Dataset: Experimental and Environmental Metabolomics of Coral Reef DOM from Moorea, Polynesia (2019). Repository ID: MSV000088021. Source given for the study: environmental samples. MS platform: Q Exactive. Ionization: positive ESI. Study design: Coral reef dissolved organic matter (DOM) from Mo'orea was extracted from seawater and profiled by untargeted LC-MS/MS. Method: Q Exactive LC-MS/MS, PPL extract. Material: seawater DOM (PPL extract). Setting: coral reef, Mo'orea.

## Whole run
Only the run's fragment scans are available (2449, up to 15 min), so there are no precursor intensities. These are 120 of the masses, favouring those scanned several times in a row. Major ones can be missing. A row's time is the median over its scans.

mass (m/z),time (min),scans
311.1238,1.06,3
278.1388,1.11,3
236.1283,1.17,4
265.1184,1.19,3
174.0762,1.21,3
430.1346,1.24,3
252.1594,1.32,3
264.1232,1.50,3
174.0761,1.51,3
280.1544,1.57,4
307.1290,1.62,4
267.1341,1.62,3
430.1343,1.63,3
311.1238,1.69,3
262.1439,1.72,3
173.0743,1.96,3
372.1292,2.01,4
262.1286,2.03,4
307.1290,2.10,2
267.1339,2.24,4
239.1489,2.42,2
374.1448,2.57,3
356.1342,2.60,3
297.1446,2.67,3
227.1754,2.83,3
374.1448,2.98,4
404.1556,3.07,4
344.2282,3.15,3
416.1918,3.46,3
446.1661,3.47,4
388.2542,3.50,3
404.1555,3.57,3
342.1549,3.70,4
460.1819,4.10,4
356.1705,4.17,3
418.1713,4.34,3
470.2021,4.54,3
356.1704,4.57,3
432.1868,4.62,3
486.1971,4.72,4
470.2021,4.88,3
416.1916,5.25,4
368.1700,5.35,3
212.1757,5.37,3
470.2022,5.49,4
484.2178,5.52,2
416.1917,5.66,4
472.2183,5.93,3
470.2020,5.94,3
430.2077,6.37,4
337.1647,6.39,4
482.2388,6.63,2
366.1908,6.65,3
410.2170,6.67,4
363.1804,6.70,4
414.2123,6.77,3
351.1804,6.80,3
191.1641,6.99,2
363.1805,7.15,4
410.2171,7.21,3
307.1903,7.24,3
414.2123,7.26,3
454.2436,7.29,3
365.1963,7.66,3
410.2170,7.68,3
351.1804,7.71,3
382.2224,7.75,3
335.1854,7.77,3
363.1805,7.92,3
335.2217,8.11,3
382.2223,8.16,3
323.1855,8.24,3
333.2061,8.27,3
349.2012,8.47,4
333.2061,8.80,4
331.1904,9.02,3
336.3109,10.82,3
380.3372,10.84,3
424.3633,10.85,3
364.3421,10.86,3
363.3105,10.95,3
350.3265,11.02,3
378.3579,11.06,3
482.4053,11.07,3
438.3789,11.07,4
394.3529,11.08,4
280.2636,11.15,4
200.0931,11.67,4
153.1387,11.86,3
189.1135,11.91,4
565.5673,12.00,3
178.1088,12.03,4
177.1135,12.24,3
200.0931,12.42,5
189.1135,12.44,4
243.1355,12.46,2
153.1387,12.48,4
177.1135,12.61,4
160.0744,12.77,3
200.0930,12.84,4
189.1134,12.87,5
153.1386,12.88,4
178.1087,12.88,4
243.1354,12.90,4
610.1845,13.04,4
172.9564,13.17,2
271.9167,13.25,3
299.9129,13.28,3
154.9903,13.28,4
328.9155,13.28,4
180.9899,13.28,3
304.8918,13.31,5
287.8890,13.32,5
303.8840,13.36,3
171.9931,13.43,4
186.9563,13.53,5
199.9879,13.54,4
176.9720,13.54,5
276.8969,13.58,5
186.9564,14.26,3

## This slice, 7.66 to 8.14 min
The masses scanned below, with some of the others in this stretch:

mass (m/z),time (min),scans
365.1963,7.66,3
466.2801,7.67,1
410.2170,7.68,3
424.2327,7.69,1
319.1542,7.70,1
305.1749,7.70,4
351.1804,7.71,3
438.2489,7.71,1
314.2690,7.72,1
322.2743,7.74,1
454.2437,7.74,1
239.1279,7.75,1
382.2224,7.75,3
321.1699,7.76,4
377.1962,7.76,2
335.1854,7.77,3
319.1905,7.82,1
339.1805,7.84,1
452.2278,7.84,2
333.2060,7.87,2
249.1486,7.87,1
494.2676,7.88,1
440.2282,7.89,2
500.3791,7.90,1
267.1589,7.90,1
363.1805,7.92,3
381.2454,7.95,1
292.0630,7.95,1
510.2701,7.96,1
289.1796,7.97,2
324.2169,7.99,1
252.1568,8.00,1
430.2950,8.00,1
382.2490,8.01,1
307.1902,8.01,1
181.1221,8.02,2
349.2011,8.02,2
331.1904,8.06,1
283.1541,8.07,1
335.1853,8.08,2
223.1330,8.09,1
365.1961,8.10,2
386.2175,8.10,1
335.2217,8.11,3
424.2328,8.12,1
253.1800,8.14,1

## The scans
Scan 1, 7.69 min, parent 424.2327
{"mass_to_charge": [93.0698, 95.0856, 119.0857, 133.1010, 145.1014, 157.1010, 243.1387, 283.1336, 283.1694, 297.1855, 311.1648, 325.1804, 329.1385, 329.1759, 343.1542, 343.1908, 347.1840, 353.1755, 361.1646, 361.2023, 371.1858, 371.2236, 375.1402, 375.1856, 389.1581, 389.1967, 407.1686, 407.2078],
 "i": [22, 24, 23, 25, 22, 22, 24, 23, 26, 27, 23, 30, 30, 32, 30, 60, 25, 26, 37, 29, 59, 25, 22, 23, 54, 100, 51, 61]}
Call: C22H34NO7+; most likely C22H30O7 as [M+NH4]+. No structure assigned.
Fragment ions: m/z 93.0698 C7H9+; m/z 95.0856 C7H11+; m/z 119.0857 C9H11+; m/z 133.1010 C10H13+; m/z 145.1014 C11H13+; m/z 157.1010 C12H13+; m/z 243.1387 C16H19O2+ (C6H15NO5 lost); m/z 283.1694 C19H23O2+; m/z 297.1855 C20H25O2+; m/z 311.1648 C20H23O3+; m/z 325.1804 C21H25O3+; m/z 329.1385 C19H21O5+; m/z 329.1759 C20H25O4+; m/z 343.1542 C20H23O5+; m/z 343.1908 C21H27O4+; m/z 353.1755 C22H25O4+; m/z 361.1646 C20H25O6+; m/z 371.1858 C22H27O5+ (2 H2O + NH3 lost); m/z 389.1967 C22H29O6+ (H2O + NH3 lost); m/z 407.2078 C22H31O7+ (NH3 lost)

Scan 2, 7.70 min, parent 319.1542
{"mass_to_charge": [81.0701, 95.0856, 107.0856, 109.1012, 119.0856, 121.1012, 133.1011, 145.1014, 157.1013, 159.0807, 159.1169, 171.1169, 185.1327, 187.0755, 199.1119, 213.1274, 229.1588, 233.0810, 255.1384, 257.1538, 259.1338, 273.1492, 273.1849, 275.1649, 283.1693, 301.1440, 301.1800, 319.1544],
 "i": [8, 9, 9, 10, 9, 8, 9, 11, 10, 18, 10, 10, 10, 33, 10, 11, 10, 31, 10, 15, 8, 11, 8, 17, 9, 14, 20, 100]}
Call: Composition C18H23O5+; not identified further.
Fragment ions: m/z 81.0701 C6H9+; m/z 95.0856 C7H11+; m/z 107.0856 C8H11+; m/z 109.1012 C8H13+; m/z 119.0856 C9H11+; m/z 121.1012 C9H13+ (C9H10O5 lost); m/z 133.1011 C10H13+ (C8H10O5 lost); m/z 145.1014 C11H13+ (C7H10O5 lost); m/z 157.1013 C12H13+ (C6H10O5 lost); m/z 159.0807 C11H11O+ (C7H12O4 lost); m/z 159.1169 C12H15+ (C6H8O5 lost); m/z 171.1169 C13H15+ (C5H8O5 lost); m/z 185.1327 C14H17+ (C4H6O5 lost); m/z 187.0755 C12H11O2+ (C6H12O3 lost); m/z 199.1119 C14H15O+ (C4H8O4 lost); m/z 213.1274 C15H17O+ (C3H6O4 lost); m/z 229.1588 C16H21O+ (C2H2O4 lost); m/z 233.0810 C13H13O4+ (C5H10O lost); m/z 255.1384 C17H19O2+ (CH2O2 + H2O lost); m/z 257.1538 C17H21O2+ (CH2O3 lost); m/z 259.1338 C16H19O3+ (C2H4O2 lost); m/z 273.1492 C17H21O3+ (CH2O2 lost); m/z 275.1649 C17H23O3+ (CO2 lost); m/z 301.1440 C18H21O4+ (H2O lost); m/z 319.1544 precursor

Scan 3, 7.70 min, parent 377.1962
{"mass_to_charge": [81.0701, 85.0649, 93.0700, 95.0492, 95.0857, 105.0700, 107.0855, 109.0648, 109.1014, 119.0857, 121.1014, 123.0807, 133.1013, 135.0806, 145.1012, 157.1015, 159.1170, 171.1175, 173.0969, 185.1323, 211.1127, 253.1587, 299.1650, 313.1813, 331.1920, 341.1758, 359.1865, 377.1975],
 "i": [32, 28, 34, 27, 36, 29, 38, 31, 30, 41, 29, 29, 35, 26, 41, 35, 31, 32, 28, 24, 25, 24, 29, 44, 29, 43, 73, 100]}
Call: C21H29O6+; most likely C21H28O6 as [M+H]+. No structure assigned.
Fragment ions: m/z 81.0701 C6H9+; m/z 85.0649 C5H9O+; m/z 93.0700 C7H9+; m/z 95.0492 C6H7O+; m/z 95.0857 C7H11+; m/z 105.0700 C8H9+; m/z 107.0855 C8H11+; m/z 109.0648 C7H9O+; m/z 109.1014 C8H13+; m/z 119.0857 C9H11+; m/z 121.1014 C9H13+; m/z 123.0807 C8H11O+; m/z 133.1013 C10H13+; m/z 135.0806 C9H11O+; m/z 145.1012 C11H13+; m/z 157.1015 C12H13+; m/z 159.1170 C12H15+; m/z 171.1175 C13H15+; m/z 173.0969 C12H13O+; m/z 185.1323 C14H17+ (C7H12O6 lost); m/z 211.1127 C15H15O+ (C6H14O5 lost); m/z 253.1587 C18H21O+ (C3H8O5 lost); m/z 299.1650 C19H23O3+ (C2H6O3 lost); m/z 341.1758 C21H25O4+ (2 H2O lost); m/z 359.1865 C21H27O5+ (H2O lost); m/z 377.1975 precursor

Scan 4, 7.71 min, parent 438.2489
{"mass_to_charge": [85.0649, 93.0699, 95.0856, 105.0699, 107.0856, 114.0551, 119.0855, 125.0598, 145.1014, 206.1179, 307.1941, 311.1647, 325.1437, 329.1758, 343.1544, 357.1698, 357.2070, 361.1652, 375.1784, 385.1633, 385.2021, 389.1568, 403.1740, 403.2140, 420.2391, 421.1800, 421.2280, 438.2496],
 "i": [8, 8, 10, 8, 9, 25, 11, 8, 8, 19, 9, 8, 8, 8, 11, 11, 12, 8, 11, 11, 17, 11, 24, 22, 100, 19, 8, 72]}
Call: Composition C23H36NO7+; not identified further.
Fragment ions: m/z 85.0649 C5H9O+; m/z 93.0699 C7H9+; m/z 95.0856 C7H11+; m/z 105.0699 C8H9+; m/z 107.0856 C8H11+; m/z 119.0855 C9H11+; m/z 125.0598 C7H9O2+; m/z 145.1014 C11H13+; m/z 206.1179 C12H16NO2+; m/z 311.1647 C20H23O3+; m/z 325.1437 C20H21O4+; m/z 329.1758 C20H25O4+; m/z 343.1544 C20H23O5+; m/z 357.1698 C21H25O5+; m/z 357.2070 C22H29O4+; m/z 361.1652 C20H25O6+; m/z 385.2021 C23H29O5+ (2 H2O + NH3 lost); m/z 420.2391 C23H34NO6+ (H2O lost); m/z 438.2496 precursor

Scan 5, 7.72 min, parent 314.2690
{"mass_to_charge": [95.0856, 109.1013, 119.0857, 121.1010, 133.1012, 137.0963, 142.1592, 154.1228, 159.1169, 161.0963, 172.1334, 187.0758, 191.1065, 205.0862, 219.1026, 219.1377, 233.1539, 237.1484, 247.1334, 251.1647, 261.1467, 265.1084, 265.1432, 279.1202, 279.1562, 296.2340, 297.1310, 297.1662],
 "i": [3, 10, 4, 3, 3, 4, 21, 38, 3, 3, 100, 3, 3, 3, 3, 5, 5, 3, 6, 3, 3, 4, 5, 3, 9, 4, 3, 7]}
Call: Composition C18H36NO3+; not identified further.
Fragment ions: m/z 109.1013 C8H13+; m/z 119.0857 C9H11+; m/z 137.0963 C9H13O+; m/z 142.1592 C9H20N+ (C9H16O3 lost); m/z 154.1228 C9H16NO+ (C9H20O2 lost); m/z 172.1334 C9H18NO2+ (C9H18O lost)

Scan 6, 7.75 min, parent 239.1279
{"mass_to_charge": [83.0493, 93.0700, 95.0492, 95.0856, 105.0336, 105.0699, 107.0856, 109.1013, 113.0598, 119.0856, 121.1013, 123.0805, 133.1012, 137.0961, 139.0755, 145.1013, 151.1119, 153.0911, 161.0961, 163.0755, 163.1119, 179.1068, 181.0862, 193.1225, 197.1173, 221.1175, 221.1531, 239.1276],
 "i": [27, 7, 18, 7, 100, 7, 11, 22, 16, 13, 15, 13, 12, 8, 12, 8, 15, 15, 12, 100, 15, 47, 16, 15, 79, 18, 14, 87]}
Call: C13H19O4+; most likely C13H18O4 as [M+H]+. No structure assigned.
Fragment ions: m/z 83.0493 C5H7O+ (C8H12O3 lost); m/z 93.0700 C7H9+ (C6H10O4 lost); m/z 95.0492 C6H7O+ (C7H12O3 lost); m/z 95.0856 C7H11+ (C6H8O4 lost); m/z 105.0336 C7H5O+ (C6H14O3 lost); m/z 105.0699 C8H9+ (C5H10O4 lost); m/z 107.0856 C8H11+ (C5H8O4 lost); m/z 109.1013 C8H13+ (C5H6O4 lost); m/z 113.0598 C6H9O2+ (C7H10O2 lost); m/z 119.0856 C9H11+ (C4H8O4 lost); m/z 121.1013 C9H13+ (C4H6O4 lost); m/z 123.0805 C8H11O+ (C5H8O3 lost); m/z 133.1012 C10H13+ (C3H6O4 lost); m/z 137.0961 C9H13O+ (C4H6O3 lost); m/z 139.0755 C8H11O2+ (C5H8O2 lost); m/z 145.1013 C11H13+ (C2H6O4 lost); m/z 151.1119 C10H15O+ (C3H4O3 lost); m/z 153.0911 C9H13O2+ (C4H6O2 lost); m/z 161.0961 C11H13O+ (C2H6O3 lost); m/z 163.0755 C10H11O2+ (C3H8O2 lost); m/z 163.1119 C11H15O+ (C2H4O3 lost); m/z 179.1068 C11H15O2+ (C2H4O2 lost); m/z 181.0862 C10H13O3+ (C3H6O lost); m/z 193.1225 C12H17O2+ (CH2O2 lost); m/z 197.1173 C11H17O3+ (C2H2O lost); m/z 221.1175 C13H17O3+ (H2O lost); m/z 239.1276 precursor

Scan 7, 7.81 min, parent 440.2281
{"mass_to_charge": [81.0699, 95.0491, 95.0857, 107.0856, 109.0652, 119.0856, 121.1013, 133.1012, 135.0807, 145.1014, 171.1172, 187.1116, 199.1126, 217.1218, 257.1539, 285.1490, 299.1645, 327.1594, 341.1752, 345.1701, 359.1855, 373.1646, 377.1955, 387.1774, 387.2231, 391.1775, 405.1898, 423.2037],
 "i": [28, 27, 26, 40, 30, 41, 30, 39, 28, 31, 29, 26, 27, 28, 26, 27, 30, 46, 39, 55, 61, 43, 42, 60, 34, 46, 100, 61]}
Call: C22H34NO8+; most likely C22H30O8 as [M+NH4]+. No structure assigned.
Fragment ions: m/z 81.0699 C6H9+; m/z 95.0491 C6H7O+; m/z 95.0857 C7H11+; m/z 107.0856 C8H11+; m/z 109.0652 C7H9O+; m/z 119.0856 C9H11+; m/z 121.1013 C9H13+; m/z 133.1012 C10H13+; m/z 135.0807 C9H11O+; m/z 145.1014 C11H13+; m/z 171.1172 C13H15+; m/z 187.1116 C13H15O+; m/z 199.1126 C14H15O+; m/z 217.1218 C14H17O2+; m/z 257.1539 C17H21O2+ (C5H13NO6 lost); m/z 299.1645 C19H23O3+; m/z 327.1594 C20H23O4+; m/z 341.1752 C21H25O4+; m/z 345.1701 C20H25O5+; m/z 359.1855 C21H27O5+; m/z 373.1646 C21H25O6+; m/z 377.1955 C21H29O6+ (CH5NO2 lost); m/z 405.1898 C22H29O7+ (H2O + NH3 lost)

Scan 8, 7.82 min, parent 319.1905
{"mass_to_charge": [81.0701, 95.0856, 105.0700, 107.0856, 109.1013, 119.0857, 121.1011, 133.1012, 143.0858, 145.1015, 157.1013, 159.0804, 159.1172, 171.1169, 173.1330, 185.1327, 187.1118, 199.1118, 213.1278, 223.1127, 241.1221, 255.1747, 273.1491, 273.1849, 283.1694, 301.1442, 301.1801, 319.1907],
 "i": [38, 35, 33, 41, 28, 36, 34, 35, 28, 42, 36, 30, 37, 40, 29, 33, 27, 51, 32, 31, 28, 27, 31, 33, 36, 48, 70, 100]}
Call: Composition C19H27O4+; not identified further.
Fragment ions: m/z 81.0701 C6H9+; m/z 95.0856 C7H11+; m/z 105.0700 C8H9+; m/z 107.0856 C8H11+; m/z 109.1013 C8H13+; m/z 119.0857 C9H11+; m/z 121.1011 C9H13+ (C10H14O4 lost); m/z 133.1012 C10H13+ (C9H14O4 lost); m/z 143.0858 C11H11+ (C8H16O4 lost); m/z 145.1015 C11H13+ (C8H14O4 lost); m/z 157.1013 C12H13+ (C7H14O4 lost); m/z 159.0804 C11H11O+ (C8H16O3 lost); m/z 159.1172 C12H15+ (C7H12O4 lost); m/z 171.1169 C13H15+ (C6H12O4 lost); m/z 173.1330 C13H17+ (C6H10O4 lost); m/z 185.1327 C14H17+ (C5H10O4 lost); m/z 187.1118 C13H15O+ (C6H12O3 lost); m/z 199.1118 C14H15O+ (C5H12O3 lost); m/z 213.1278 C15H17O+ (C4H10O3 lost); m/z 223.1127 C16H15O+; m/z 241.1221 C16H17O2+; m/z 255.1747 C18H23O+ (CH2O2 + H2O lost); m/z 273.1491 C17H21O3+ (C2H6O lost); m/z 273.1849 C18H25O2+ (CH2O2 lost); m/z 283.1694 C19H23O2+ (2 H2O lost); m/z 301.1801 C19H25O3+ (H2O lost); m/z 319.1907 precursor

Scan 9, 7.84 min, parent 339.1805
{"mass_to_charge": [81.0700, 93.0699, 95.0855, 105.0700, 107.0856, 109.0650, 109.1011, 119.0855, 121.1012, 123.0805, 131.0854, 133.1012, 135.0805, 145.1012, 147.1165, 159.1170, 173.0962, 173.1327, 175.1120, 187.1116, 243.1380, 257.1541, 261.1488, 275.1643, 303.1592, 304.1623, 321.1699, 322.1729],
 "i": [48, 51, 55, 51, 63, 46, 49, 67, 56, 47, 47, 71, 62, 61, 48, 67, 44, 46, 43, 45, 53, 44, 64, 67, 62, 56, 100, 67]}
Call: Composition C18H27O6+; not identified further.
Fragment ions: m/z 81.0700 C6H9+; m/z 93.0699 C7H9+; m/z 95.0855 C7H11+; m/z 105.0700 C8H9+; m/z 107.0856 C8H11+; m/z 109.0650 C7H9O+; m/z 109.1011 C8H13+; m/z 119.0855 C9H11+; m/z 121.1012 C9H13+; m/z 123.0805 C8H11O+; m/z 131.0854 C10H11+; m/z 133.1012 C10H13+; m/z 135.0805 C9H11O+; m/z 145.1012 C11H13+ (C7H14O6 lost); m/z 147.1165 C11H15+ (C7H12O6 lost); m/z 159.1170 C12H15+ (C6H12O6 lost); m/z 173.0962 C12H13O+ (C6H14O5 lost); m/z 173.1327 C13H17+ (C5H10O6 lost); m/z 175.1120 C12H15O+ (C6H12O5 lost); m/z 187.1116 C13H15O+ (C5H12O5 lost); m/z 243.1380 C16H19O2+; m/z 257.1541 C17H21O2+; m/z 261.1488 C16H21O3+ (C2H6O3 lost); m/z 275.1643 C17H23O3+ (CH2O2 + H2O lost); m/z 303.1592 C18H23O4+ (2 H2O lost); m/z 321.1699 C18H25O5+ (H2O lost)

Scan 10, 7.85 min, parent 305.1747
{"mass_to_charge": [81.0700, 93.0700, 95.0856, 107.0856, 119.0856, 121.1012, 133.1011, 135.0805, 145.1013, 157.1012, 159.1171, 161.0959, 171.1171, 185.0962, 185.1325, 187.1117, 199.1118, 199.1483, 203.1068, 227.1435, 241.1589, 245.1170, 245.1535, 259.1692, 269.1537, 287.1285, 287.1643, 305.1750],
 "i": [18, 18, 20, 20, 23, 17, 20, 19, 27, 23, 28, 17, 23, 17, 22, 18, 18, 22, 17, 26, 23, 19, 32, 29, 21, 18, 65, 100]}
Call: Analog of parthenolide (C=C1C(=O)OC2C1CCC(C)=CCCC1(C)OC21); mass difference +56.0262, +C3H4O. Ion C18H25O4+, neutral C18H24O4. The link is tentative.
Fragment ions: m/z 81.0700 C6H9+; m/z 93.0700 C7H9+; m/z 95.0856 C7H11+; m/z 107.0856 C8H11+ (C10H14O4 lost); m/z 119.0856 C9H11+ (C9H14O4 lost); m/z 121.1012 C9H13+ (C9H12O4 lost); m/z 133.1011 C10H13+ (C8H12O4 lost); m/z 135.0805 C9H11O+ (C9H14O3 lost); m/z 145.1013 C11H13+ (C7H12O4 lost); m/z 157.1012 C12H13+ (C6H12O4 lost); m/z 159.1171 C12H15+ (C6H10O4 lost); m/z 161.0959 C11H13O+ (C7H12O3 lost); m/z 171.1171 C13H15+ (C5H10O4 lost); m/z 185.0962 C13H13O+ (C5H12O3 lost); m/z 185.1325 C14H17+ (C4H8O4 lost); m/z 187.1117 C13H15O+ (C5H10O3 lost); m/z 199.1118 C14H15O+ (C4H10O3 lost); m/z 203.1068 C13H15O2+ (C5H10O2 lost); m/z 227.1435 C16H19O+ (C2H6O3 lost); m/z 241.1589 C17H21O+ (CH2O2 + H2O lost); m/z 245.1170 C15H17O3+ (C3H8O lost); m/z 245.1535 C16H21O2+ (C2H4O2 lost); m/z 259.1692 C17H23O2+ (CH2O2 lost); m/z 269.1537 C18H21O2+ (2 H2O lost); m/z 287.1643 C18H23O3+ (H2O lost); m/z 305.1750 precursor

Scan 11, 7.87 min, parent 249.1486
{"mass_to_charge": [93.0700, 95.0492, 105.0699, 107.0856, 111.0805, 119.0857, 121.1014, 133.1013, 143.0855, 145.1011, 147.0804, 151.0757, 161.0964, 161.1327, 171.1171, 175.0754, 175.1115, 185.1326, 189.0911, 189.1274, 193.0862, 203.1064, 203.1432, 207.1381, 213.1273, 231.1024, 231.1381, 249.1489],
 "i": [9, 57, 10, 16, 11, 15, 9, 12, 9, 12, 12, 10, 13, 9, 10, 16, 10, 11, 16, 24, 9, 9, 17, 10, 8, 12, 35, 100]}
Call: Composition C15H21O3+; not identified further.
Fragment ions: m/z 93.0700 C7H9+ (C8H12O3 lost); m/z 95.0492 C6H7O+ (C9H14O2 lost); m/z 105.0699 C8H9+ (C7H12O3 lost); m/z 107.0856 C8H11+ (C7H10O3 lost); m/z 111.0805 C7H11O+ (C8H10O2 lost); m/z 119.0857 C9H11+ (C6H10O3 lost); m/z 121.1014 C9H13+ (C6H8O3 lost); m/z 133.1013 C10H13+ (C5H8O3 lost); m/z 143.0855 C11H11+ (C4H10O3 lost); m/z 145.1011 C11H13+ (C4H8O3 lost); m/z 147.0804 C10H11O+ (C5H10O2 lost); m/z 151.0757 C9H11O2+ (C6H10O lost); m/z 161.0964 C11H13O+ (C4H8O2 lost); m/z 161.1327 C12H17+ (C3H4O3 lost); m/z 171.1171 C13H15+ (C2H6O3 lost); m/z 175.0754 C11H11O2+ (C4H10O lost); m/z 175.1115 C12H15O+ (C3H6O2 lost); m/z 185.1326 C14H17+ (CH2O2 + H2O lost); m/z 189.0911 C12H13O2+ (C3H8O lost); m/z 189.1274 C13H17O+ (C2H4O2 lost); m/z 193.0862 C11H13O3+ (C4H8 lost); m/z 203.1064 C13H15O2+ (C2H6O lost); m/z 203.1432 C14H19O+ (CH2O2 lost); m/z 207.1381 C13H19O2+ (C2H2O lost); m/z 213.1273 C15H17O+ (2 H2O lost); m/z 231.1381 C15H19O2+ (H2O lost); m/z 249.1489 precursor

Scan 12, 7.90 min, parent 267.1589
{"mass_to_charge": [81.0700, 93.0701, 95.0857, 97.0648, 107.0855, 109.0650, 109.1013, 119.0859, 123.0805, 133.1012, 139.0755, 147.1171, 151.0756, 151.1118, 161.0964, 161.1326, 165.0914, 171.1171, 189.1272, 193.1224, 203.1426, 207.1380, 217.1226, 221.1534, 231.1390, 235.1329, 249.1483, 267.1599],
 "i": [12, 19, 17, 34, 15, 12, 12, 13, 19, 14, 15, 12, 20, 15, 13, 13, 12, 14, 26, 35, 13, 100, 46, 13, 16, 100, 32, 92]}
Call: Level 3: related to the [M+H]+ ion of Methyl jasmonate, CCC=CCC1C(=O)CCC1CC(=O)OC, with +C2H2O (+42.0106 Da). Ion C15H23O4+, neutral C15H22O4. Treat the relationship as a lead only.
Fragment ions: m/z 81.0700 C6H9+ (C9H14O4 lost); m/z 93.0701 C7H9+ (C8H14O4 lost); m/z 95.0857 C7H11+ (C8H12O4 lost); m/z 97.0648 C6H9O+ (C9H14O3 lost); m/z 107.0855 C8H11+ (C7H12O4 lost); m/z 109.0650 C7H9O+ (C8H14O3 lost); m/z 109.1013 C8H13+ (C7H10O4 lost); m/z 119.0859 C9H11+ (C6H12O4 lost); m/z 123.0805 C8H11O+ (C7H12O3 lost); m/z 133.1012 C10H13+ (C5H10O4 lost); m/z 139.0755 C8H11O2+ (C7H12O2 lost); m/z 147.1171 C11H15+ (C4H8O4 lost); m/z 151.0756 C9H11O2+ (C6H12O2 lost); m/z 151.1118 C10H15O+ (C5H8O3 lost); m/z 161.0964 C11H13O+ (C4H10O3 lost); m/z 161.1326 C12H17+ (C3H6O4 lost); m/z 165.0914 C10H13O2+ (C5H10O2 lost); m/z 189.1272 C13H17O+ (C2H6O3 lost); m/z 193.1224 C12H17O2+ (C3H6O2 lost); m/z 203.1426 C14H19O+ (CH2O2 + H2O lost); m/z 207.1380 C13H19O2+ (C2H4O2 lost); m/z 217.1226 C14H17O2+; m/z 231.1390 C15H19O2+ (2 H2O lost); m/z 235.1329 C14H19O3+ (CH4O lost); m/z 249.1483 C15H21O3+ (H2O lost); m/z 267.1599 precursor

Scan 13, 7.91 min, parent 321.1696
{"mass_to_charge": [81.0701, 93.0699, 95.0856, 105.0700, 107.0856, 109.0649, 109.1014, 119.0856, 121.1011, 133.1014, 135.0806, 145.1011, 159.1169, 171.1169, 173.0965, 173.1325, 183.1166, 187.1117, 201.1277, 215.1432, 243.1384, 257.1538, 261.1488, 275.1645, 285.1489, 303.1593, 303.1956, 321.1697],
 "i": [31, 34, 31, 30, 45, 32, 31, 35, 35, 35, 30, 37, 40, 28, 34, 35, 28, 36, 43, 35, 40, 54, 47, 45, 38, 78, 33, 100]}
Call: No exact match. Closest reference: Burrodin, C=C1C(=O)OC2CC(C)C3C(O)CC(=O)C3(C)CC12 ([M+H]+ 265.1434), shifted by +56.0262 (+C3H4O). So [M+H]+ of C18H24O5. The scaffold is a hypothesis.
Fragment ions: m/z 81.0701 C6H9+; m/z 93.0699 C7H9+; m/z 95.0856 C7H11+; m/z 105.0700 C8H9+; m/z 107.0856 C8H11+; m/z 109.0649 C7H9O+; m/z 109.1014 C8H13+; m/z 119.0856 C9H11+; m/z 121.1011 C9H13+; m/z 133.1014 C10H13+ (C8H12O5 lost); m/z 135.0806 C9H11O+ (C9H14O4 lost); m/z 145.1011 C11H13+ (C7H12O5 lost); m/z 159.1169 C12H15+ (C6H10O5 lost); m/z 173.0965 C12H13O+ (C6H12O4 lost); m/z 173.1325 C13H17+ (C5H8O5 lost); m/z 183.1166 C14H15+ (C4H10O5 lost); m/z 187.1117 C13H15O+ (C5H10O4 lost); m/z 201.1277 C14H17O+ (C4H8O4 lost); m/z 215.1432 C15H19O+ (C3H6O4 lost); m/z 243.1384 C16H19O2+ (C2H6O3 lost); m/z 257.1538 C17H21O2+ (CH2O2 + H2O lost); m/z 261.1488 C16H21O3+ (C2H4O2 lost); m/z 275.1645 C17H23O3+ (CH2O2 lost); m/z 285.1489 C18H21O3+ (2 H2O lost); m/z 303.1593 C18H23O4+ (H2O lost); m/z 321.1697 precursor

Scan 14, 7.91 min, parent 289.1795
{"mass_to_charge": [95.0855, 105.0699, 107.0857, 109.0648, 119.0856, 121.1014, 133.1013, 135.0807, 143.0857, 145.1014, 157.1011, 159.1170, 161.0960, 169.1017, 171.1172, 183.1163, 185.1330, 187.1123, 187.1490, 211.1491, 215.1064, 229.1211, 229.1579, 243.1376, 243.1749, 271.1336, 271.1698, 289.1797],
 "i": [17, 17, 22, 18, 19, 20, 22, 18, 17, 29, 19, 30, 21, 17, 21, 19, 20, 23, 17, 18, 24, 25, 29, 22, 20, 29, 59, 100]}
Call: Composition C18H25O3+; not identified further.
Fragment ions: m/z 95.0855 C7H11+ (C11H14O3 lost); m/z 105.0699 C8H9+ (C10H16O3 lost); m/z 107.0857 C8H11+ (C10H14O3 lost); m/z 109.0648 C7H9O+ (C11H16O2 lost); m/z 119.0856 C9H11+ (C9H14O3 lost); m/z 121.1014 C9H13+ (C9H12O3 lost); m/z 133.1013 C10H13+ (C8H12O3 lost); m/z 135.0807 C9H11O+ (C9H14O2 lost); m/z 143.0857 C11H11+ (C7H14O3 lost); m/z 145.1014 C11H13+ (C7H12O3 lost); m/z 157.1011 C12H13+ (C6H12O3 lost); m/z 159.1170 C12H15+ (C6H10O3 lost); m/z 161.0960 C11H13O+ (C7H12O2 lost); m/z 169.1017 C13H13+ (C5H12O3 lost); m/z 171.1172 C13H15+ (C5H10O3 lost); m/z 183.1163 C14H15+ (C4H10O3 lost); m/z 185.1330 C14H17+ (C4H8O3 lost); m/z 187.1123 C13H15O+ (C5H10O2 lost); m/z 187.1490 C14H19+ (C4H6O3 lost); m/z 211.1491 C16H19+ (C2H6O3 lost); m/z 215.1064 C14H15O2+ (C4H10O lost); m/z 229.1579 C16H21O+ (C2H4O2 lost); m/z 243.1376 C16H19O2+ (C2H6O lost); m/z 243.1749 C17H23O+ (CH2O2 lost); m/z 271.1698 C18H23O2+ (H2O lost); m/z 289.1797 precursor

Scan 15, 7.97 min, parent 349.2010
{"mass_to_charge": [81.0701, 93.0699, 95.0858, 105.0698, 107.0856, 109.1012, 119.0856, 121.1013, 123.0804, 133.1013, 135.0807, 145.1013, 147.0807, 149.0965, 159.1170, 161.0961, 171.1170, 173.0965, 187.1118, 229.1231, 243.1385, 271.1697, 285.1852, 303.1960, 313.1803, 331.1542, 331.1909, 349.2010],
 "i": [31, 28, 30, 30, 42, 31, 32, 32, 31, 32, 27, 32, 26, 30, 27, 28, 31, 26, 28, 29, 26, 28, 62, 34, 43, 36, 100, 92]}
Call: C20H29O5+; most likely C20H28O5 as [M+H]+. No structure assigned.
Fragment ions: m/z 81.0701 C6H9+; m/z 93.0699 C7H9+; m/z 95.0858 C7H11+; m/z 105.0698 C8H9+; m/z 107.0856 C8H11+; m/z 109.1012 C8H13+; m/z 119.0856 C9H11+; m/z 121.1013 C9H13+; m/z 123.0804 C8H11O+; m/z 133.1013 C10H13+; m/z 135.0807 C9H11O+; m/z 145.1013 C11H13+; m/z 147.0807 C10H11O+; m/z 149.0965 C10H13O+; m/z 159.1170 C12H15+ (C8H14O5 lost); m/z 161.0961 C11H13O+ (C9H16O4 lost); m/z 171.1170 C13H15+ (C7H14O5 lost); m/z 173.0965 C12H13O+ (C8H16O4 lost); m/z 187.1118 C13H15O+ (C7H14O4 lost); m/z 229.1231 C15H17O2+ (C5H12O3 lost); m/z 243.1385 C16H19O2+ (C4H10O3 lost); m/z 271.1697 C18H23O2+ (C2H6O3 lost); m/z 285.1852 C19H25O2+ (CH2O2 + H2O lost); m/z 303.1960 C19H27O3+ (CH2O2 lost); m/z 313.1803 C20H25O3+ (2 H2O lost); m/z 331.1909 C20H27O4+ (H2O lost); m/z 349.2010 precursor

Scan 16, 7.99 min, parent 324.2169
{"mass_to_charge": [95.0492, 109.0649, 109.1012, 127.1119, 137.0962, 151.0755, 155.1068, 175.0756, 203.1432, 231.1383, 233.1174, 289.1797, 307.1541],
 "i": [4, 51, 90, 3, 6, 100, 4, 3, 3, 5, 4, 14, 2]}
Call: Composition C18H30NO4+; not identified further.
Fragment ions: m/z 95.0492 C6H7O+; m/z 109.0649 C7H9O+; m/z 109.1012 C8H13+; m/z 137.0962 C9H13O+ (C9H17NO3 lost); m/z 151.0755 C9H11O2+ (C9H19NO2 lost); m/z 231.1383 C15H19O2+; m/z 289.1797 C18H25O3+ (H2O + NH3 lost)

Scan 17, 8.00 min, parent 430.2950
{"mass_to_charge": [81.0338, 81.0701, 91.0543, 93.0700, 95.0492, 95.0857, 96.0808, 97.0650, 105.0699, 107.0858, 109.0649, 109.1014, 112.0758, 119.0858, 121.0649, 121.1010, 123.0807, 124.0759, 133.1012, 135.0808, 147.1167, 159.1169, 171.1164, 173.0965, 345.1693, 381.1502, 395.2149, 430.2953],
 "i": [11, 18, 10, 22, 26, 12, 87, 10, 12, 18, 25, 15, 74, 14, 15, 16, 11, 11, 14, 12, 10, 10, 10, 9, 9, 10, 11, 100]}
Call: Composition C26H40NO4+; not identified further.
Fragment ions: m/z 81.0338 C5H5O+; m/z 81.0701 C6H9+; m/z 91.0543 C7H7+; m/z 93.0700 C7H9+; m/z 95.0492 C6H7O+; m/z 95.0857 C7H11+; m/z 96.0808 C6H10N+; m/z 97.0650 C6H9O+; m/z 105.0699 C8H9+; m/z 107.0858 C8H11+; m/z 109.0649 C7H9O+; m/z 109.1014 C8H13+; m/z 112.0758 C6H10NO+; m/z 119.0858 C9H11+; m/z 121.0649 C8H9O+; m/z 121.1010 C9H13+; m/z 123.0807 C8H11O+; m/z 124.0759 C7H10NO+; m/z 133.1012 C10H13+; m/z 135.0808 C9H11O+; m/z 147.1167 C11H15+; m/z 159.1169 C12H15+; m/z 171.1164 C13H15+; m/z 173.0965 C12H13O+; m/z 430.2953 precursor

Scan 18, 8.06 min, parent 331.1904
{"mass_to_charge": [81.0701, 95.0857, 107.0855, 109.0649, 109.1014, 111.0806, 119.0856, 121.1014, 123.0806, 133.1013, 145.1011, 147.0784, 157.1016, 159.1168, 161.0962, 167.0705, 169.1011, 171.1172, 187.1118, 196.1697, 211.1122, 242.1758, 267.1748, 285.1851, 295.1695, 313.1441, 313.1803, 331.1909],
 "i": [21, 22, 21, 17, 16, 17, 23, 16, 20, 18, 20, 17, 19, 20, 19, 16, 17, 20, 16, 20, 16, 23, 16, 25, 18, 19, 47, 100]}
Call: Comes out with scan 15, and together they fit one molecule, C20H28O5, as [M+H]+ there and [M+H-H2O]+ here. That would make the ion C20H27O4+.
Fragment ions: m/z 81.0701 C6H9+; m/z 95.0857 C7H11+; m/z 107.0855 C8H11+; m/z 109.0649 C7H9O+; m/z 109.1014 C8H13+; m/z 111.0806 C7H11O+; m/z 119.0856 C9H11+; m/z 121.1014 C9H13+; m/z 123.0806 C8H11O+; m/z 133.1013 C10H13+ (C10H14O4 lost); m/z 145.1011 C11H13+ (C9H14O4 lost); m/z 157.1016 C12H13+ (C8H14O4 lost); m/z 159.1168 C12H15+ (C8H12O4 lost); m/z 161.0962 C11H13O+ (C9H14O3 lost); m/z 167.0705 C9H11O3+ (C11H16O lost); m/z 169.1011 C13H13+ (C7H14O4 lost); m/z 171.1172 C13H15+ (C7H12O4 lost); m/z 187.1118 C13H15O+ (C7H12O3 lost); m/z 211.1122 C15H15O+ (C5H12O3 lost); m/z 267.1748 C19H23O+ (CH2O2 + H2O lost); m/z 285.1851 C19H25O2+ (CH2O2 lost); m/z 295.1695 C20H23O2+ (2 H2O lost); m/z 313.1803 C20H25O3+ (H2O lost); m/z 331.1909 precursor

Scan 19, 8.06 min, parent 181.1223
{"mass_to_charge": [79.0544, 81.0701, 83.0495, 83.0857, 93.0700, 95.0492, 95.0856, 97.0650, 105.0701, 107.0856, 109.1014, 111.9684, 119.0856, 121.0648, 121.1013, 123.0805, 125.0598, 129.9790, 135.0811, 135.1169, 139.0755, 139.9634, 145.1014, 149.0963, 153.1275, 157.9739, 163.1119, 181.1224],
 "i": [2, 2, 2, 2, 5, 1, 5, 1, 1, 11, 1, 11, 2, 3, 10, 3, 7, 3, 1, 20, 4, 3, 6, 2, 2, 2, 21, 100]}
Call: Composition C11H17O2+; not identified further.
Fragment ions: m/z 79.0544 C6H7+ (C5H10O2 lost); m/z 81.0701 C6H9+ (C5H8O2 lost); m/z 83.0495 C5H7O+ (C6H10O lost); m/z 83.0857 C6H11+ (C5H6O2 lost); m/z 93.0700 C7H9+ (C4H8O2 lost); m/z 95.0492 C6H7O+ (C5H10O lost); m/z 95.0856 C7H11+ (C4H6O2 lost); m/z 97.0650 C6H9O+ (C5H8O lost); m/z 105.0701 C8H9+ (C3H8O2 lost); m/z 107.0856 C8H11+ (C3H6O2 lost); m/z 109.1014 C8H13+ (C3H4O2 lost); m/z 119.0856 C9H11+ (C2H6O2 lost); m/z 121.0648 C8H9O+ (C3H8O lost); m/z 121.1013 C9H13+ (C2H4O2 lost); m/z 123.0805 C8H11O+ (C3H6O lost); m/z 125.0598 C7H9O2+ (C4H8 lost); m/z 135.0811 C9H11O+ (C2H6O lost); m/z 135.1169 C10H15+ (CH2O2 lost); m/z 139.0755 C8H11O2+ (C3H6 lost); m/z 145.1014 C11H13+ (2 H2O lost); m/z 149.0963 C10H13O+ (CH4O lost); m/z 153.1275 C10H17O+ (CO lost); m/z 163.1119 C11H15O+ (H2O lost); m/z 181.1224 precursor

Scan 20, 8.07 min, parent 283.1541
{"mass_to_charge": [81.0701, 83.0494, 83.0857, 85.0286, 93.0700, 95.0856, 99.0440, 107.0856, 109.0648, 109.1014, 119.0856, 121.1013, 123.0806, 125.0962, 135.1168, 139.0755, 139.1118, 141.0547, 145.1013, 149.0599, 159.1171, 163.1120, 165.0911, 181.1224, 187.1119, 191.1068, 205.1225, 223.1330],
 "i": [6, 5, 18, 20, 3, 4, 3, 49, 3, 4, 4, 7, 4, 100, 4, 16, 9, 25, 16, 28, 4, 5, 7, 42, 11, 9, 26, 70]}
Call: Composition C15H23O5+; not identified further.
Fragment ions: m/z 81.0701 C6H9+; m/z 83.0494 C5H7O+; m/z 83.0857 C6H11+; m/z 85.0286 C4H5O2+ (C11H18O3 lost); m/z 95.0856 C7H11+ (C8H12O5 lost); m/z 107.0856 C8H11+ (C7H12O5 lost); m/z 109.1014 C8H13+ (C7H10O5 lost); m/z 121.1013 C9H13+ (C6H10O5 lost); m/z 125.0962 C8H13O+ (C7H10O4 lost); m/z 139.0755 C8H11O2+ (C7H12O3 lost); m/z 139.1118 C9H15O+ (C6H8O4 lost); m/z 141.0547 C7H9O3+ (C8H14O2 lost); m/z 145.1013 C11H13+ (C4H10O5 lost); m/z 149.0599 C9H9O2+ (C6H14O3 lost); m/z 163.1120 C11H15O+ (C4H8O4 lost); m/z 165.0911 C10H13O2+ (C5H10O3 lost); m/z 181.1224 C11H17O2+ (C4H6O3 lost); m/z 187.1119 C13H15O+; m/z 191.1068 C12H15O2+ (C3H8O3 lost); m/z 205.1225 C13H17O2+ (C2H6O3 lost); m/z 223.1330 C13H19O3+ (C2H4O2 lost)

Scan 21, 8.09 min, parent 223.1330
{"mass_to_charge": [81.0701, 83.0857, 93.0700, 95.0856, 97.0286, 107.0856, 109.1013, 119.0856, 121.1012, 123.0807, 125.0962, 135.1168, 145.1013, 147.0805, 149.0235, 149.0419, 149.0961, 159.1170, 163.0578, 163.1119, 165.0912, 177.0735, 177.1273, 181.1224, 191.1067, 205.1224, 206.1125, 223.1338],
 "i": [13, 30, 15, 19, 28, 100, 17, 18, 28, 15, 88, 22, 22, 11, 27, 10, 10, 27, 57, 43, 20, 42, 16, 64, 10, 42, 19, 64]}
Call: Composition C13H19O3+; not identified further.
Fragment ions: m/z 81.0701 C6H9+ (C7H10O3 lost); m/z 83.0857 C6H11+ (C7H8O3 lost); m/z 93.0700 C7H9+ (C6H10O3 lost); m/z 95.0856 C7H11+ (C6H8O3 lost); m/z 97.0286 C5H5O2+ (C8H14O lost); m/z 107.0856 C8H11+ (C5H8O3 lost); m/z 109.1013 C8H13+ (C5H6O3 lost); m/z 119.0856 C9H11+ (C4H8O3 lost); m/z 121.1012 C9H13+ (C4H6O3 lost); m/z 123.0807 C8H11O+ (C5H8O2 lost); m/z 125.0962 C8H13O+ (C5H6O2 lost); m/z 135.1168 C10H15+ (C3H4O3 lost); m/z 145.1013 C11H13+ (C2H6O3 lost); m/z 147.0805 C10H11O+ (C3H8O2 lost); m/z 149.0961 C10H13O+ (C3H6O2 lost); m/z 159.1170 C12H15+ (CH2O2 + H2O lost); m/z 163.1119 C11H15O+ (C2H4O2 lost); m/z 165.0912 C10H13O2+ (C3H6O lost); m/z 177.1273 C12H17O+ (CH2O2 lost); m/z 181.1224 C11H17O2+ (C2H2O lost); m/z 191.1067 C12H15O2+ (CH4O lost); m/z 205.1224 C13H17O2+ (H2O lost); m/z 223.1338 precursor

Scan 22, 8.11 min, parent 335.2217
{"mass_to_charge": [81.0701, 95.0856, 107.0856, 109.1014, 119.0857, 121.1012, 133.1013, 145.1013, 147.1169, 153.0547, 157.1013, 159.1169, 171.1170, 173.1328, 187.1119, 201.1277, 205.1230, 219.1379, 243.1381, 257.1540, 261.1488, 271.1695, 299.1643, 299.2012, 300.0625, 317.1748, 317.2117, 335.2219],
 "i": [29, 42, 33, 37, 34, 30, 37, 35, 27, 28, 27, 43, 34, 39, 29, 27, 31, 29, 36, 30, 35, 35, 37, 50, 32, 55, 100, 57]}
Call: Composition C20H31O4+; not identified further.
Fragment ions: m/z 81.0701 C6H9+; m/z 95.0856 C7H11+; m/z 107.0856 C8H11+; m/z 109.1014 C8H13+; m/z 119.0857 C9H11+; m/z 121.1012 C9H13+; m/z 133.1013 C10H13+; m/z 145.1013 C11H13+ (C9H18O4 lost); m/z 147.1169 C11H15+ (C9H16O4 lost); m/z 153.0547 C8H9O3+ (C12H22O lost); m/z 157.1013 C12H13+ (C8H18O4 lost); m/z 159.1169 C12H15+ (C8H16O4 lost); m/z 171.1170 C13H15+ (C7H16O4 lost); m/z 173.1328 C13H17+ (C7H14O4 lost); m/z 187.1119 C13H15O+ (C7H16O3 lost); m/z 201.1277 C14H17O+ (C6H14O3 lost); m/z 205.1230 C13H17O2+ (C7H14O2 lost); m/z 219.1379 C14H19O2+ (C6H12O2 lost); m/z 257.1540 C17H21O2+; m/z 261.1488 C16H21O3+ (C4H10O lost); m/z 271.1695 C18H23O2+; m/z 299.2012 C20H27O2+ (2 H2O lost); m/z 317.2117 C20H29O3+ (H2O lost); m/z 335.2219 precursor

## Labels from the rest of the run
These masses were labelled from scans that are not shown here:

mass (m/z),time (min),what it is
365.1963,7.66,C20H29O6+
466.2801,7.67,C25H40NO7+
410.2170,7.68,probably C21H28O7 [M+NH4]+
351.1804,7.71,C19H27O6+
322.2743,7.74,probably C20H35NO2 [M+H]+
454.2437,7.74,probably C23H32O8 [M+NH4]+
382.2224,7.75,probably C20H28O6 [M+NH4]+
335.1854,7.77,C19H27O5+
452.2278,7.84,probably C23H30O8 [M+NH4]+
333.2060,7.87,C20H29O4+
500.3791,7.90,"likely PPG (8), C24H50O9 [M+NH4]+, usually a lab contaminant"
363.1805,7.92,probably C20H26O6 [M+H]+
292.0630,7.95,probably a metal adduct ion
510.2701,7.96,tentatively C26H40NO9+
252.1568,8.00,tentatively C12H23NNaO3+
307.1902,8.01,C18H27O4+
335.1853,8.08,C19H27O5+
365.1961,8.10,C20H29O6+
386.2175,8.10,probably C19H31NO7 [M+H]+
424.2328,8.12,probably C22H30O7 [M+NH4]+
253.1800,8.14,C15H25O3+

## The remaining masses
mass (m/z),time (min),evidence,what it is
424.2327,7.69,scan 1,probably C22H30O7 [M+NH4]+
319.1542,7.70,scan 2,C18H23O5+
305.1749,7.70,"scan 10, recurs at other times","C18H25O4+ (perhaps background, or a peak's tail)"
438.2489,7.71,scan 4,C23H36NO7+
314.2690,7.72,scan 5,C18H36NO3+
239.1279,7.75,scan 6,probably C13H18O4 [M+H]+
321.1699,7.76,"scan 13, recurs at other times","probably C18H24O5 [M+H]+ (perhaps background, or a peak's tail)"
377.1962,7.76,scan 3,probably C21H28O6 [M+H]+
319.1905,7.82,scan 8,C19H27O4+
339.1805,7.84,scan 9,C18H27O6+
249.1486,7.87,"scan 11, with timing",probably [M+H-H2O]+ of the molecule that gives 267.1589 (C15H22O4)
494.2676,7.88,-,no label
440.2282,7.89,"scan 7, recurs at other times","probably C22H30O8 [M+NH4]+ (perhaps background, or a peak's tail)"
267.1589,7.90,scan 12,probably C15H22O4 [M+H]+
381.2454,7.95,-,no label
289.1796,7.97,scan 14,C18H25O3+
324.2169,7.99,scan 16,C18H30NO4+
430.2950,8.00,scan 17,C26H40NO4+
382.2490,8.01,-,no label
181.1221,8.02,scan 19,C11H17O2+
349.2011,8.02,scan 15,probably C20H28O5 [M+H]+
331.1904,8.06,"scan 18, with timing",probably [M+H-H2O]+ of the molecule that gives 349.2011 (C20H28O5)
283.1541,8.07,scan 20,C15H23O5+
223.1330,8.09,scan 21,C13H19O3+
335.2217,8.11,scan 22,C20H31O4+

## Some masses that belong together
- At 7.90 min, 2 masses probably come from one molecule, C15H22O4: 267.1589 [M+H]+ and 249.1486 [M+H-H2O]+.
- At 8.02 min, 2 masses probably come from one molecule, C20H28O5: 349.2011 [M+H]+ and 331.1904 [M+H-H2O]+.